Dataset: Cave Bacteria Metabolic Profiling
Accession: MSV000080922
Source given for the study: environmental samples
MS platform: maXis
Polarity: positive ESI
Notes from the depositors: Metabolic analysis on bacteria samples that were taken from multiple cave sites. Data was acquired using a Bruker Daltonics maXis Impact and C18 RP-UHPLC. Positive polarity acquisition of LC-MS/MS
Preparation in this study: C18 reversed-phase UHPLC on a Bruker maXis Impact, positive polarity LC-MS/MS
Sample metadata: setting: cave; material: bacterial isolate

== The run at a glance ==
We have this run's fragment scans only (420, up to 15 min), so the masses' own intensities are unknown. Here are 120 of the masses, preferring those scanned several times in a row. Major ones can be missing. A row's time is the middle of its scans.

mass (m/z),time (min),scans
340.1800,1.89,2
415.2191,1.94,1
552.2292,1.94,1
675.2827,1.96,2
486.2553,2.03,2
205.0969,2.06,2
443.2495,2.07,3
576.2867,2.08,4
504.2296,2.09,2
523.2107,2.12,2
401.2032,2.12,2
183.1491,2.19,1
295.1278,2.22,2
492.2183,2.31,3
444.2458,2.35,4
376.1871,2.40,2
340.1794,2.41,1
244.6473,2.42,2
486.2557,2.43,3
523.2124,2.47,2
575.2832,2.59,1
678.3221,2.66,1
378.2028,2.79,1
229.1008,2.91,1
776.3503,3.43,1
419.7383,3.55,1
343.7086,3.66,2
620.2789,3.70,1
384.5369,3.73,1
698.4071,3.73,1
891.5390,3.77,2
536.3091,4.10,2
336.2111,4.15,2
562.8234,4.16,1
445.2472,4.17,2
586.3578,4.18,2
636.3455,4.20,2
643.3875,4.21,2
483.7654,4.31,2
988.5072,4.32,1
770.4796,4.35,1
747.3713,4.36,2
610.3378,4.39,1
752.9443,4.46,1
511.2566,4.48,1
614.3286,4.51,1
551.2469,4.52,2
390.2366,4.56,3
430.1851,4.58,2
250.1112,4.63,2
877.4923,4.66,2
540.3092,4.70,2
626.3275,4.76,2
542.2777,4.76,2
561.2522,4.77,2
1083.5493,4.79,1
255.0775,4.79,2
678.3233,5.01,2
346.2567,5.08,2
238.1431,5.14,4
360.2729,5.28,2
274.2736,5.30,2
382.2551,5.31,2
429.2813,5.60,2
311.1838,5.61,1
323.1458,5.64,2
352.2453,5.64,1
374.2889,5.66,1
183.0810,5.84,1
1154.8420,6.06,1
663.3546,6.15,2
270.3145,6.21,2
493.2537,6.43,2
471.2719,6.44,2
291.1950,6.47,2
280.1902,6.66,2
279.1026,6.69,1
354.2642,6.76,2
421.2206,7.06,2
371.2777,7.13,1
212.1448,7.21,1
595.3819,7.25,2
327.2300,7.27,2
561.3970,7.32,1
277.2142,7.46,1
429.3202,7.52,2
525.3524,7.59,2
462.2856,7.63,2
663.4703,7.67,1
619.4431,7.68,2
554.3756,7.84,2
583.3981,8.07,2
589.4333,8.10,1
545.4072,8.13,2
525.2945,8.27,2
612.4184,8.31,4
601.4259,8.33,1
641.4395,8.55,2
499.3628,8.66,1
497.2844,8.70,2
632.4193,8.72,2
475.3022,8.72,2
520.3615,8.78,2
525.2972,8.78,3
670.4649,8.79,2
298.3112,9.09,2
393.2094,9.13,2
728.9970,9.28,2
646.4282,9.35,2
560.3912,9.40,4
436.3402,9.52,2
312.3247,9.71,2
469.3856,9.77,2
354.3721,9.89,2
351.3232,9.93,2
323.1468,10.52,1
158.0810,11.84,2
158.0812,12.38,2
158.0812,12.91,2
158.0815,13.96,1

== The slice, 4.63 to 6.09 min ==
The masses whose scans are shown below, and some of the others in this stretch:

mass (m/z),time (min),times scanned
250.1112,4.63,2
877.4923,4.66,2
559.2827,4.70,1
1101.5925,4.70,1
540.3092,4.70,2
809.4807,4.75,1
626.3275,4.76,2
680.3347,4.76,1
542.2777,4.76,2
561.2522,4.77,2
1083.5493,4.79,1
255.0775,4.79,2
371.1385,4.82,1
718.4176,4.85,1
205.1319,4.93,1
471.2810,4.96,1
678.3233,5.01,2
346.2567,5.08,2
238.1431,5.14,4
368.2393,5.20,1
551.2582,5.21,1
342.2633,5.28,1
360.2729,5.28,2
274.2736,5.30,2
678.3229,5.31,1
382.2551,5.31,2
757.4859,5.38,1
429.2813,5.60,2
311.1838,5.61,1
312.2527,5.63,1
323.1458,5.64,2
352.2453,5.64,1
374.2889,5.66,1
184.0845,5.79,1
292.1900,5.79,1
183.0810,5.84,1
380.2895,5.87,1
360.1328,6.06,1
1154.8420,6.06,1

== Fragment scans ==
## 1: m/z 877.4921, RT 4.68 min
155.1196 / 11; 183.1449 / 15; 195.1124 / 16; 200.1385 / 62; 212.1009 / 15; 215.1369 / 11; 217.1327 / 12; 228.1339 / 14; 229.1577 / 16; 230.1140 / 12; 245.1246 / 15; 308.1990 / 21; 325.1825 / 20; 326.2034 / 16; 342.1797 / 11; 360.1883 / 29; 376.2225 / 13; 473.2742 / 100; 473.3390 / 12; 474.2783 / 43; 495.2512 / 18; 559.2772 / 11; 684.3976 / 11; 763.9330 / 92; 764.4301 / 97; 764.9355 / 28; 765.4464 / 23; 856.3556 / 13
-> By mass alone: 155.1196 C8H15N2O+.

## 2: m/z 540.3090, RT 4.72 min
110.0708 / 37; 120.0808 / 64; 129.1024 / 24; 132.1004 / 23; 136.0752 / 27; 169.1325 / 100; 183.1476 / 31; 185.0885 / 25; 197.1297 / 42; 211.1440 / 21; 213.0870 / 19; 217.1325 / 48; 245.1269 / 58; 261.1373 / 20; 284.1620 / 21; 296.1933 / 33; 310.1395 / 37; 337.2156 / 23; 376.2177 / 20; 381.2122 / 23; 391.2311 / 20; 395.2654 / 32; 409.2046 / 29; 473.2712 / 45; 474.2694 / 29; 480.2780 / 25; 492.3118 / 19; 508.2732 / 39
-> Unknown.

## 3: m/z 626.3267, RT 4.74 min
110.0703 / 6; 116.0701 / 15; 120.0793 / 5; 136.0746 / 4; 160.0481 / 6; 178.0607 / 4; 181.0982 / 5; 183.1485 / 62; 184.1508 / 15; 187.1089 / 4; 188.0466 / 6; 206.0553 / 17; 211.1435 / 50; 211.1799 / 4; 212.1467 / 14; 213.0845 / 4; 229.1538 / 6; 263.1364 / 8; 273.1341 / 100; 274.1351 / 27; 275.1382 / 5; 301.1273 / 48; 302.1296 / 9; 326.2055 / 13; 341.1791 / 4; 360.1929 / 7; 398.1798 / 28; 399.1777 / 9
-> C31H44N7O7+; most likely C31H43N7O7 as [M+H]+. No structure assigned.
Peak formulas, by exact mass: 110.0703: C5H8N3+ | 116.0701: C5H10NO2+ | 120.0793: C8H10N+ | 178.0607: C8H8N3O2+ | 181.0982: C9H13N2O2+ | 183.1485: C10H19N2O+ | 187.1089: C8H15N2O3+ | 188.0466: C9H6N3O2+ | 206.0553: C9H8N3O3+ | 211.1435: C11H19N2O2+ | 211.1799: C12H23N2O+ | 229.1538: C11H21N2O3+

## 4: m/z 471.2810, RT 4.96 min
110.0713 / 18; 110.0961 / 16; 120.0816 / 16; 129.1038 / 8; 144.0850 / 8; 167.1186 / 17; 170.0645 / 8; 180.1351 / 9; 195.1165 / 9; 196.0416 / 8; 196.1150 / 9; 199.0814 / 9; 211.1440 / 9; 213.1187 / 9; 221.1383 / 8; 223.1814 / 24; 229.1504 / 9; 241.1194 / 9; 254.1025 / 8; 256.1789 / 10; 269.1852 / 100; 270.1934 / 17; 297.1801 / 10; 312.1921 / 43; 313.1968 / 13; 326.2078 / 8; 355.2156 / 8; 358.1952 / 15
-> Tentative composition C22H39N4O7+. This spectrum alone may not be enough to confirm it.
Peak formulas, by exact mass: 110.0713: C5H8N3+ | 110.0961: C7H12N+ | 120.0816: C8H10N+ | 129.1038: C6H13N2O+ | 167.1186: C9H15N2O+ | 180.1351: C6H18N3O3+ | 195.1165: C15H15+ | 211.1440: C11H19N2O2+ | 213.1187: C5H17N4O5+ | 223.1814: C13H23N2O+ | 241.1194: C11H17N2O4+ | 254.1025: C12H16NO5+ | 312.1921: C15H26N3O4+ | 358.1952: C16H28N3O6+

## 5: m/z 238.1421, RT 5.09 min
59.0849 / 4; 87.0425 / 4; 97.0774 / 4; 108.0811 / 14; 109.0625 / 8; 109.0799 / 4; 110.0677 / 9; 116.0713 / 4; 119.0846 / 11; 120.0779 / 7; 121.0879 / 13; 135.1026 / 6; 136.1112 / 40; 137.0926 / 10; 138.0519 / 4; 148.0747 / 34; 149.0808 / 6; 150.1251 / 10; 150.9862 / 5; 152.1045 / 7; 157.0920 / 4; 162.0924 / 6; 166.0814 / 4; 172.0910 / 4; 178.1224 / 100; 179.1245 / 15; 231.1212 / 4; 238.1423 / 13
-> C13H20NO3+; most likely C13H19NO3 as [M+H]+. No structure assigned. This scan alone may not settle the call.
Peak formulas, by exact mass: 108.0811: C7H10N+ | 116.0713: C5H10NO2+ | 119.0846: C9H11+ | 135.1026: C6H15O3+ | 136.1112: C9H14N+ | 148.0747: C9H10NO+ | 162.0924: C10H12NO+ | 178.1224: C11H16NO+ | 238.1423: precursor

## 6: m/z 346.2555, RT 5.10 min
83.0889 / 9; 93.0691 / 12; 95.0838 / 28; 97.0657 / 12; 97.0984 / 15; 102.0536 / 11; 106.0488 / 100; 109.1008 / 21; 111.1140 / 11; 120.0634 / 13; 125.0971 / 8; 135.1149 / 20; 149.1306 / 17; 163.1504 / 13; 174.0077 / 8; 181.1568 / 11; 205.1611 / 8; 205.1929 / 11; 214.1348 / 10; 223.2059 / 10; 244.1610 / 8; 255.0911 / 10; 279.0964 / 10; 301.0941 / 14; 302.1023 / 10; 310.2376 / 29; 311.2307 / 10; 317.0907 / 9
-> Tentative composition C18H36NO5+.
Peak formulas, by exact mass: 93.0691: C7H9+ | 95.0838: C7H11+ | 97.0657: C6H9O+ | 102.0536: C4H8NO2+ | 106.0488: C3H8NO3+ | 109.1008: C8H13+ | 125.0971: C8H13O+ | 181.1568: C12H21O+ | 205.1929: C15H25+ | 223.2059: C15H27O+ | 310.2376: C18H32NO3+
Chance of each structure for C18H35NO5 [M+H]+: CCCCCCCCCCCCC(O)CC(=O)NC(CO)C(=O)O (in silico), p=11% | none of these, p=89%

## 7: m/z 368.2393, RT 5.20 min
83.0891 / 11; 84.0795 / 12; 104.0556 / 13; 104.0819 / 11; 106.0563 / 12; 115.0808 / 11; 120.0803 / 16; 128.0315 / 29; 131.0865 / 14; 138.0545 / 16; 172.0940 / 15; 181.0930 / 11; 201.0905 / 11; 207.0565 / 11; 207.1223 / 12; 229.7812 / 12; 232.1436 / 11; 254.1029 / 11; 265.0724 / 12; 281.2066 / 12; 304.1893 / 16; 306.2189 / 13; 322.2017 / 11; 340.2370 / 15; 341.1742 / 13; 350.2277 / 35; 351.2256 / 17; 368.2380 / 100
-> Ion formula C18H35NNaO5+; adduct and structure open. Another ion of the same compound would help confirm this.

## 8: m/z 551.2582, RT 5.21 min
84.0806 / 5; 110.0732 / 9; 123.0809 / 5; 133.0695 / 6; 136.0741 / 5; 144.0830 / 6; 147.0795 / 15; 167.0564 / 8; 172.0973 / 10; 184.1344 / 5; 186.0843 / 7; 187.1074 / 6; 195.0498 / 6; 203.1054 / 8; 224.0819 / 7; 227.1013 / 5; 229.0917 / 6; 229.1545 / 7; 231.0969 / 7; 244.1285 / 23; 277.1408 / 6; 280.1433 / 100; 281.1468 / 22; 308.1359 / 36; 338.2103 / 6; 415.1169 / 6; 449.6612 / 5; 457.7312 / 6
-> C28H35N6O6+; most likely C28H34N6O6 as [M+H]+. No structure assigned. Class: Carboxylic acids and derivatives. This scan alone may not settle the call.
Peak formulas, by exact mass: 84.0806: C5H10N+ | 123.0809: C8H11O+ | 147.0795: C10H11O+ | 172.0973: C8H14NO3+ | 184.1344: C10H18NO2+ | 187.1074: C8H15N2O3+ | 195.0498: C7H7N4O3+ | 224.0819: C13H10N3O+ | 229.1545: C11H21N2O3+ | 244.1285: C10H18N3O4+

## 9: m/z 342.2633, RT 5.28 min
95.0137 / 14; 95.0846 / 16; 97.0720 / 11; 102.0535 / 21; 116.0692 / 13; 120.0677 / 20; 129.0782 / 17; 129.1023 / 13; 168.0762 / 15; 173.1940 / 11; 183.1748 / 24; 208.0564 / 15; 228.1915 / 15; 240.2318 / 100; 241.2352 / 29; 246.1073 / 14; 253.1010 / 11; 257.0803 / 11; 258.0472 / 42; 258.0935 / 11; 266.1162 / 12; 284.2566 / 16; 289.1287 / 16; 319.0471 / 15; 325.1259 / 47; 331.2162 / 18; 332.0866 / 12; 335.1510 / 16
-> Tentative composition C19H36NO4+. Some main peaks are unassigned, so the spectrum may be mixed.

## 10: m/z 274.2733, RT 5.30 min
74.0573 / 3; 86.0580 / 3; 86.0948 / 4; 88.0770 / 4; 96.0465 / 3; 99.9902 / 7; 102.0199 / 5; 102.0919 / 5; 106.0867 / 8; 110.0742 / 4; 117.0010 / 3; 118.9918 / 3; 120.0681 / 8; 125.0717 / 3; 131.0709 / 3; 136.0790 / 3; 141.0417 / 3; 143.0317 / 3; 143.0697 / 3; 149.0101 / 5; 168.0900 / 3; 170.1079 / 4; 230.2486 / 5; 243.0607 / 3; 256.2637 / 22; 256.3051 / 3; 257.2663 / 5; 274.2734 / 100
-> Tentative composition C16H36NO2+.

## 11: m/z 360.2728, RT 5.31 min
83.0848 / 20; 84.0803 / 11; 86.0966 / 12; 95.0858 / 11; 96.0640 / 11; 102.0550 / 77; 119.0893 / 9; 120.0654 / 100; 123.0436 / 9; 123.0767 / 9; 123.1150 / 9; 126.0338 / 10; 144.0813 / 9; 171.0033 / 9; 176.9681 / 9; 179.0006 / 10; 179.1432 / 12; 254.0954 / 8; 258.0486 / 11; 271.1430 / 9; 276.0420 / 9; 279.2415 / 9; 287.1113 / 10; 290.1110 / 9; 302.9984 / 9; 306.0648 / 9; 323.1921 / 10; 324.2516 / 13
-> C19H38NO5+; most likely C19H37NO5 as [M+H]+. No structure assigned. This scan alone may not settle the call.
Peak formulas, by exact mass: 83.0848: C6H11+ | 84.0803: C5H10N+ | 86.0966: C5H12N+ | 95.0858: C7H11+ | 102.0550: C4H8NO2+ | 120.0654: C4H10NO3+ | 123.0436: C7H7O2+ | 144.0813: C10H10N+ | 179.1432: C12H19O+ | 324.2516: C19H34NO3+

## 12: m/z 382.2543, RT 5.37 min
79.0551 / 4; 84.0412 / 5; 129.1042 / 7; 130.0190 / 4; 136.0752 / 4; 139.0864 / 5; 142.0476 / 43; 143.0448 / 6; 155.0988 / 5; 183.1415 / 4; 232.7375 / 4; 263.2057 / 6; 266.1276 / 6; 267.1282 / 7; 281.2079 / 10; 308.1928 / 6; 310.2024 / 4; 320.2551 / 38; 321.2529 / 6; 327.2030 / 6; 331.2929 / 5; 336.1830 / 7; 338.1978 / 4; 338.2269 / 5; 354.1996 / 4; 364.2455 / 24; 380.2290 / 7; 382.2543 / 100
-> Elutes with scan 11, and the two masses fit one molecule, C19H37NO5, as [M+H]+ there and [M+Na]+ here. So this ion is probably C19H37NNaO5+.
Peak formulas, by exact mass: 79.0551: C6H7+ | 84.0412: C2H7NNaO+ | 142.0476: C4H9NNaO3+ | 281.2079: C15H30NaO3+ | 320.2551: C18H35NNaO2+ | 338.1978: C16H29NNaO5+ | 338.2269: C17H33NNaO4+ | 364.2455: C19H35NNaO4+ | 382.2543: precursor
Chance of each structure for C19H37NO5 [M+Na]+: CCCCCCCCCCCCC(O)CC(=O)NC(C(=O)O)C(C)O (in silico), p=13% | none of these, p=87%

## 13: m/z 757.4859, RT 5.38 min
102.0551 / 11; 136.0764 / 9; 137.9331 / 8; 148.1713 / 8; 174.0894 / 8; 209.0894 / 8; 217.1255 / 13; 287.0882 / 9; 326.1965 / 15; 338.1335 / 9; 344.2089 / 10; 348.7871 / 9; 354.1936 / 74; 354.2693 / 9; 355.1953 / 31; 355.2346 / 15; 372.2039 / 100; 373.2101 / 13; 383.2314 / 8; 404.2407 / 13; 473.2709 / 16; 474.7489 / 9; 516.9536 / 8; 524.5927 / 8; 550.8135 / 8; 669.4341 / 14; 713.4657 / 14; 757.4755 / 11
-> By mass alone: 102.0551 C4H8NO2+.

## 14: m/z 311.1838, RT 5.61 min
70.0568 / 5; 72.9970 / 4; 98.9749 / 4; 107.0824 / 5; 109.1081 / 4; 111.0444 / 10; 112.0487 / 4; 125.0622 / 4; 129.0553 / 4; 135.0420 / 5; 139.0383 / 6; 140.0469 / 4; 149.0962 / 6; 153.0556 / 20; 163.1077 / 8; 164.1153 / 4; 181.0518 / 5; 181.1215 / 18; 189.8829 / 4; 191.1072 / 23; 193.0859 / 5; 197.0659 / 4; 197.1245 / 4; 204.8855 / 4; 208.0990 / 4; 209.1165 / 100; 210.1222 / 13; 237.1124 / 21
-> C17H27O5+; most likely C17H26O5 as [M+H]+. No structure assigned.
Peak formulas, by exact mass: 111.0444: C6H7O2+ | 129.0553: C6H9O3+ | 139.0383: C7H7O3+ | 149.0962: C10H13O+ | 153.0556: C8H9O3+ | 181.0518: C9H9O4+ | 181.1215: C11H17O2+ | 191.1072: C12H15O2+ | 193.0859: C11H13O3+ | 209.1165: C12H17O3+ | 237.1124: C13H17O4+

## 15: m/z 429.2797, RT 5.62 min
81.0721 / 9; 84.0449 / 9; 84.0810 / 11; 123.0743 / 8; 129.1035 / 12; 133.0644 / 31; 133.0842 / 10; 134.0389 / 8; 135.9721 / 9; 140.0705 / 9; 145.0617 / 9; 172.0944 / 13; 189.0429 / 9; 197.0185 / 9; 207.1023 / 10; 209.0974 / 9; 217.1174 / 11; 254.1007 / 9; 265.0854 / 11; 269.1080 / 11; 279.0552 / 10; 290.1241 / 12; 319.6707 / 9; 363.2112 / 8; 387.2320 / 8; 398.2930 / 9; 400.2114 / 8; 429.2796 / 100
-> Precursor loses C3H6 to 387.2320. By mass alone: 84.0810 C5H10N+.

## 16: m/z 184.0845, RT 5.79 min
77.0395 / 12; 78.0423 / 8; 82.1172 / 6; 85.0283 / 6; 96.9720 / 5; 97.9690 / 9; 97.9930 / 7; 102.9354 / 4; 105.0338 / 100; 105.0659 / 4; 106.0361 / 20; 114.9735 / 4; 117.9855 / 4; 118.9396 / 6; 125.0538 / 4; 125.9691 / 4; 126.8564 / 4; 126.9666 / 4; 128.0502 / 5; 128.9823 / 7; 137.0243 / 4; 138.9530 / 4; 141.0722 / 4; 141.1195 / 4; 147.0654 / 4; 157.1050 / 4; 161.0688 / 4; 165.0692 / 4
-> Tentatively Benzophenone, O=C(c1ccccc1)c1ccccc1 (C13H10O, [M+H]+). What was isolated is the M+1 isotope of that ion.

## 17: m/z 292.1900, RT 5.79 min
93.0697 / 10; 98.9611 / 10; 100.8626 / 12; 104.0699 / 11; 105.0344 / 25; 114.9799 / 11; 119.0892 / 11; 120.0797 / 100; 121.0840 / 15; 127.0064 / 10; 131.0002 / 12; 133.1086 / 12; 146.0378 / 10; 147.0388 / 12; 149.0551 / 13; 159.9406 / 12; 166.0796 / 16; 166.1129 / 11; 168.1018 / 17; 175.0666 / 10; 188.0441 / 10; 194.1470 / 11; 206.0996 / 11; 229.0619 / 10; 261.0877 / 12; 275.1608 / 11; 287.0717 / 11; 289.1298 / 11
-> Tentative composition C17H26NO3+. Some main peaks are unassigned, so the spectrum may be mixed.

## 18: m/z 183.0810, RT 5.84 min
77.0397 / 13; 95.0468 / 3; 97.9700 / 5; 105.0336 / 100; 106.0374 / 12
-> Tentatively Benzophenone, O=C(c1ccccc1)c1ccccc1 (C13H10O, [M+H]+). This scan alone may not settle the call.
Peak formulas, by exact mass: 77.0397: C6H5+ | 105.0336: C7H5O+
Chance of each structure for C13H10O [M+H]+: Benzophenone, O=C(c1ccccc1)c1ccccc1, p=57% | Carlina oxide, C(#Cc1ccco1)Cc1ccccc1, p=3% | none of these, p=40%

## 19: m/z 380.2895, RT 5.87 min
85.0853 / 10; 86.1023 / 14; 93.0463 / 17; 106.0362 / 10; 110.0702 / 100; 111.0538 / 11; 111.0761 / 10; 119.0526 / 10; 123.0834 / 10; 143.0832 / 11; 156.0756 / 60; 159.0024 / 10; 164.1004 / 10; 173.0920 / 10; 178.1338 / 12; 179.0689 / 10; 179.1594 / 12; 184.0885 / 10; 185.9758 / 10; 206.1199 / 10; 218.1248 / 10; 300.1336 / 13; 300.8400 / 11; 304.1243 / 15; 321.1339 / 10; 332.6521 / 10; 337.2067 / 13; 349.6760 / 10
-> Tentative composition C21H38N3O3+. Class: Carboxylic acids and derivatives.
Peak formulas, by exact mass: 93.0463: C5H5N2+ | 110.0702: C5H8N3+ | 111.0538: C5H7N2O+ | 143.0832: C6H11N2O2+ | 156.0756: C6H10N3O2+ | 173.0920: C7H13N2O3+ | 178.1338: C10H16N3+ | 206.1199: C12H16NO2+
Chance of each structure for C21H37N3O3 [M+H]+: His-C15:0, CCCCCCCCCCCCCCC(=O)NC(Cc1ncc[nH]1)C(=O)O, p=16% | none of these, p=84%

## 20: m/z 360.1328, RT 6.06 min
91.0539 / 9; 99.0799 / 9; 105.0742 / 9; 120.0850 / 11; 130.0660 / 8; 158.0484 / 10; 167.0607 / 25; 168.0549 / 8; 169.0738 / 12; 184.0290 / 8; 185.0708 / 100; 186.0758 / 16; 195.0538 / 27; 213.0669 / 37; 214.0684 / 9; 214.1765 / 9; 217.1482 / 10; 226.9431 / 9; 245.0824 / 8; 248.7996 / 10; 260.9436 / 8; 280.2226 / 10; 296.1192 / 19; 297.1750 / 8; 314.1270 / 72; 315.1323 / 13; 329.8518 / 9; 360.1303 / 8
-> Tentative composition C21H18N3O3+.
Peak formulas, by exact mass: 91.0539: C7H7+ | 130.0660: C9H8N+ | 167.0607: C11H7N2+ | 168.0549: C10H6N3+ | 185.0708: C11H9N2O+ | 195.0538: C12H7N2O+ | 213.0669: C12H9N2O2+ | 296.1192: C20H14N3+ | 314.1270: C20H16N3O+ | 360.1303: precursor
Chance of each structure for C21H17N3O3 [M+H]+: O=C(NC(Cc1ccccc1)C(=O)O)c1cc2c(cn1)[nH]c1ccccc12, p=6% | O=C(NC(Cc1ccccc1)C(=O)O)c1nccc2c1[nH]c1ccccc12, p=6% | none of these, p=88%

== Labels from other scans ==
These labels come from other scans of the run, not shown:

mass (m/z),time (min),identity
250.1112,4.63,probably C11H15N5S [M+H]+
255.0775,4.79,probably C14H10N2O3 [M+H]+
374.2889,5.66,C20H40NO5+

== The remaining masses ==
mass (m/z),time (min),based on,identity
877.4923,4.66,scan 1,not assigned
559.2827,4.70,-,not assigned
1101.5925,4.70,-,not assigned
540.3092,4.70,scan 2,not assigned
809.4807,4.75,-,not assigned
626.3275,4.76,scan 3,probably C31H43N7O7 [M+H]+
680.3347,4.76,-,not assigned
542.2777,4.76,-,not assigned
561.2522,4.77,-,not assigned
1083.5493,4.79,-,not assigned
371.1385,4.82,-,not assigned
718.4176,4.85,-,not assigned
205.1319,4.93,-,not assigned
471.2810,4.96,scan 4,tentatively C22H39N4O7+
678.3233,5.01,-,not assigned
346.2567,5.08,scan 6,tentatively C18H36NO5+
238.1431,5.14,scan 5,probably C13H19NO3 [M+H]+
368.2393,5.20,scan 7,probably C18H35NNaO5+
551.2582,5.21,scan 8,probably C28H34N6O6 [M+H]+
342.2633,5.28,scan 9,tentatively C19H36NO4+ (the spectrum may be mixed)
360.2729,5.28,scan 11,probably C19H37NO5 [M+H]+
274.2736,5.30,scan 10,tentatively C16H36NO2+
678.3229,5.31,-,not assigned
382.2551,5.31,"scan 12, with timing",probably [M+Na]+ of the molecule that gives 360.2729 (C19H37NO5)
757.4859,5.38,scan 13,not assigned
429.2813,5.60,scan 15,not assigned
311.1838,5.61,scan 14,probably C17H26O5 [M+H]+
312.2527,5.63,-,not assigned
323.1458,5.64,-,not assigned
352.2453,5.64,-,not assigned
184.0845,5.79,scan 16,perhaps an isotope peak of C13H11O+
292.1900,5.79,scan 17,tentatively C17H26NO3+ (the spectrum may be mixed)
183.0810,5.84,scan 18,"tentatively Benzophenone, C13H10O [M+H]+, usually a lab contaminant"
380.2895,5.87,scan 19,tentatively C21H38N3O3+
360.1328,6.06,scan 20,tentatively C21H18N3O3+
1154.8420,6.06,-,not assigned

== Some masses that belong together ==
- At 5.28 min, 2 masses probably come from one molecule, C19H37NO5: 360.2729 [M+H]+ and 382.2551 [M+Na]+.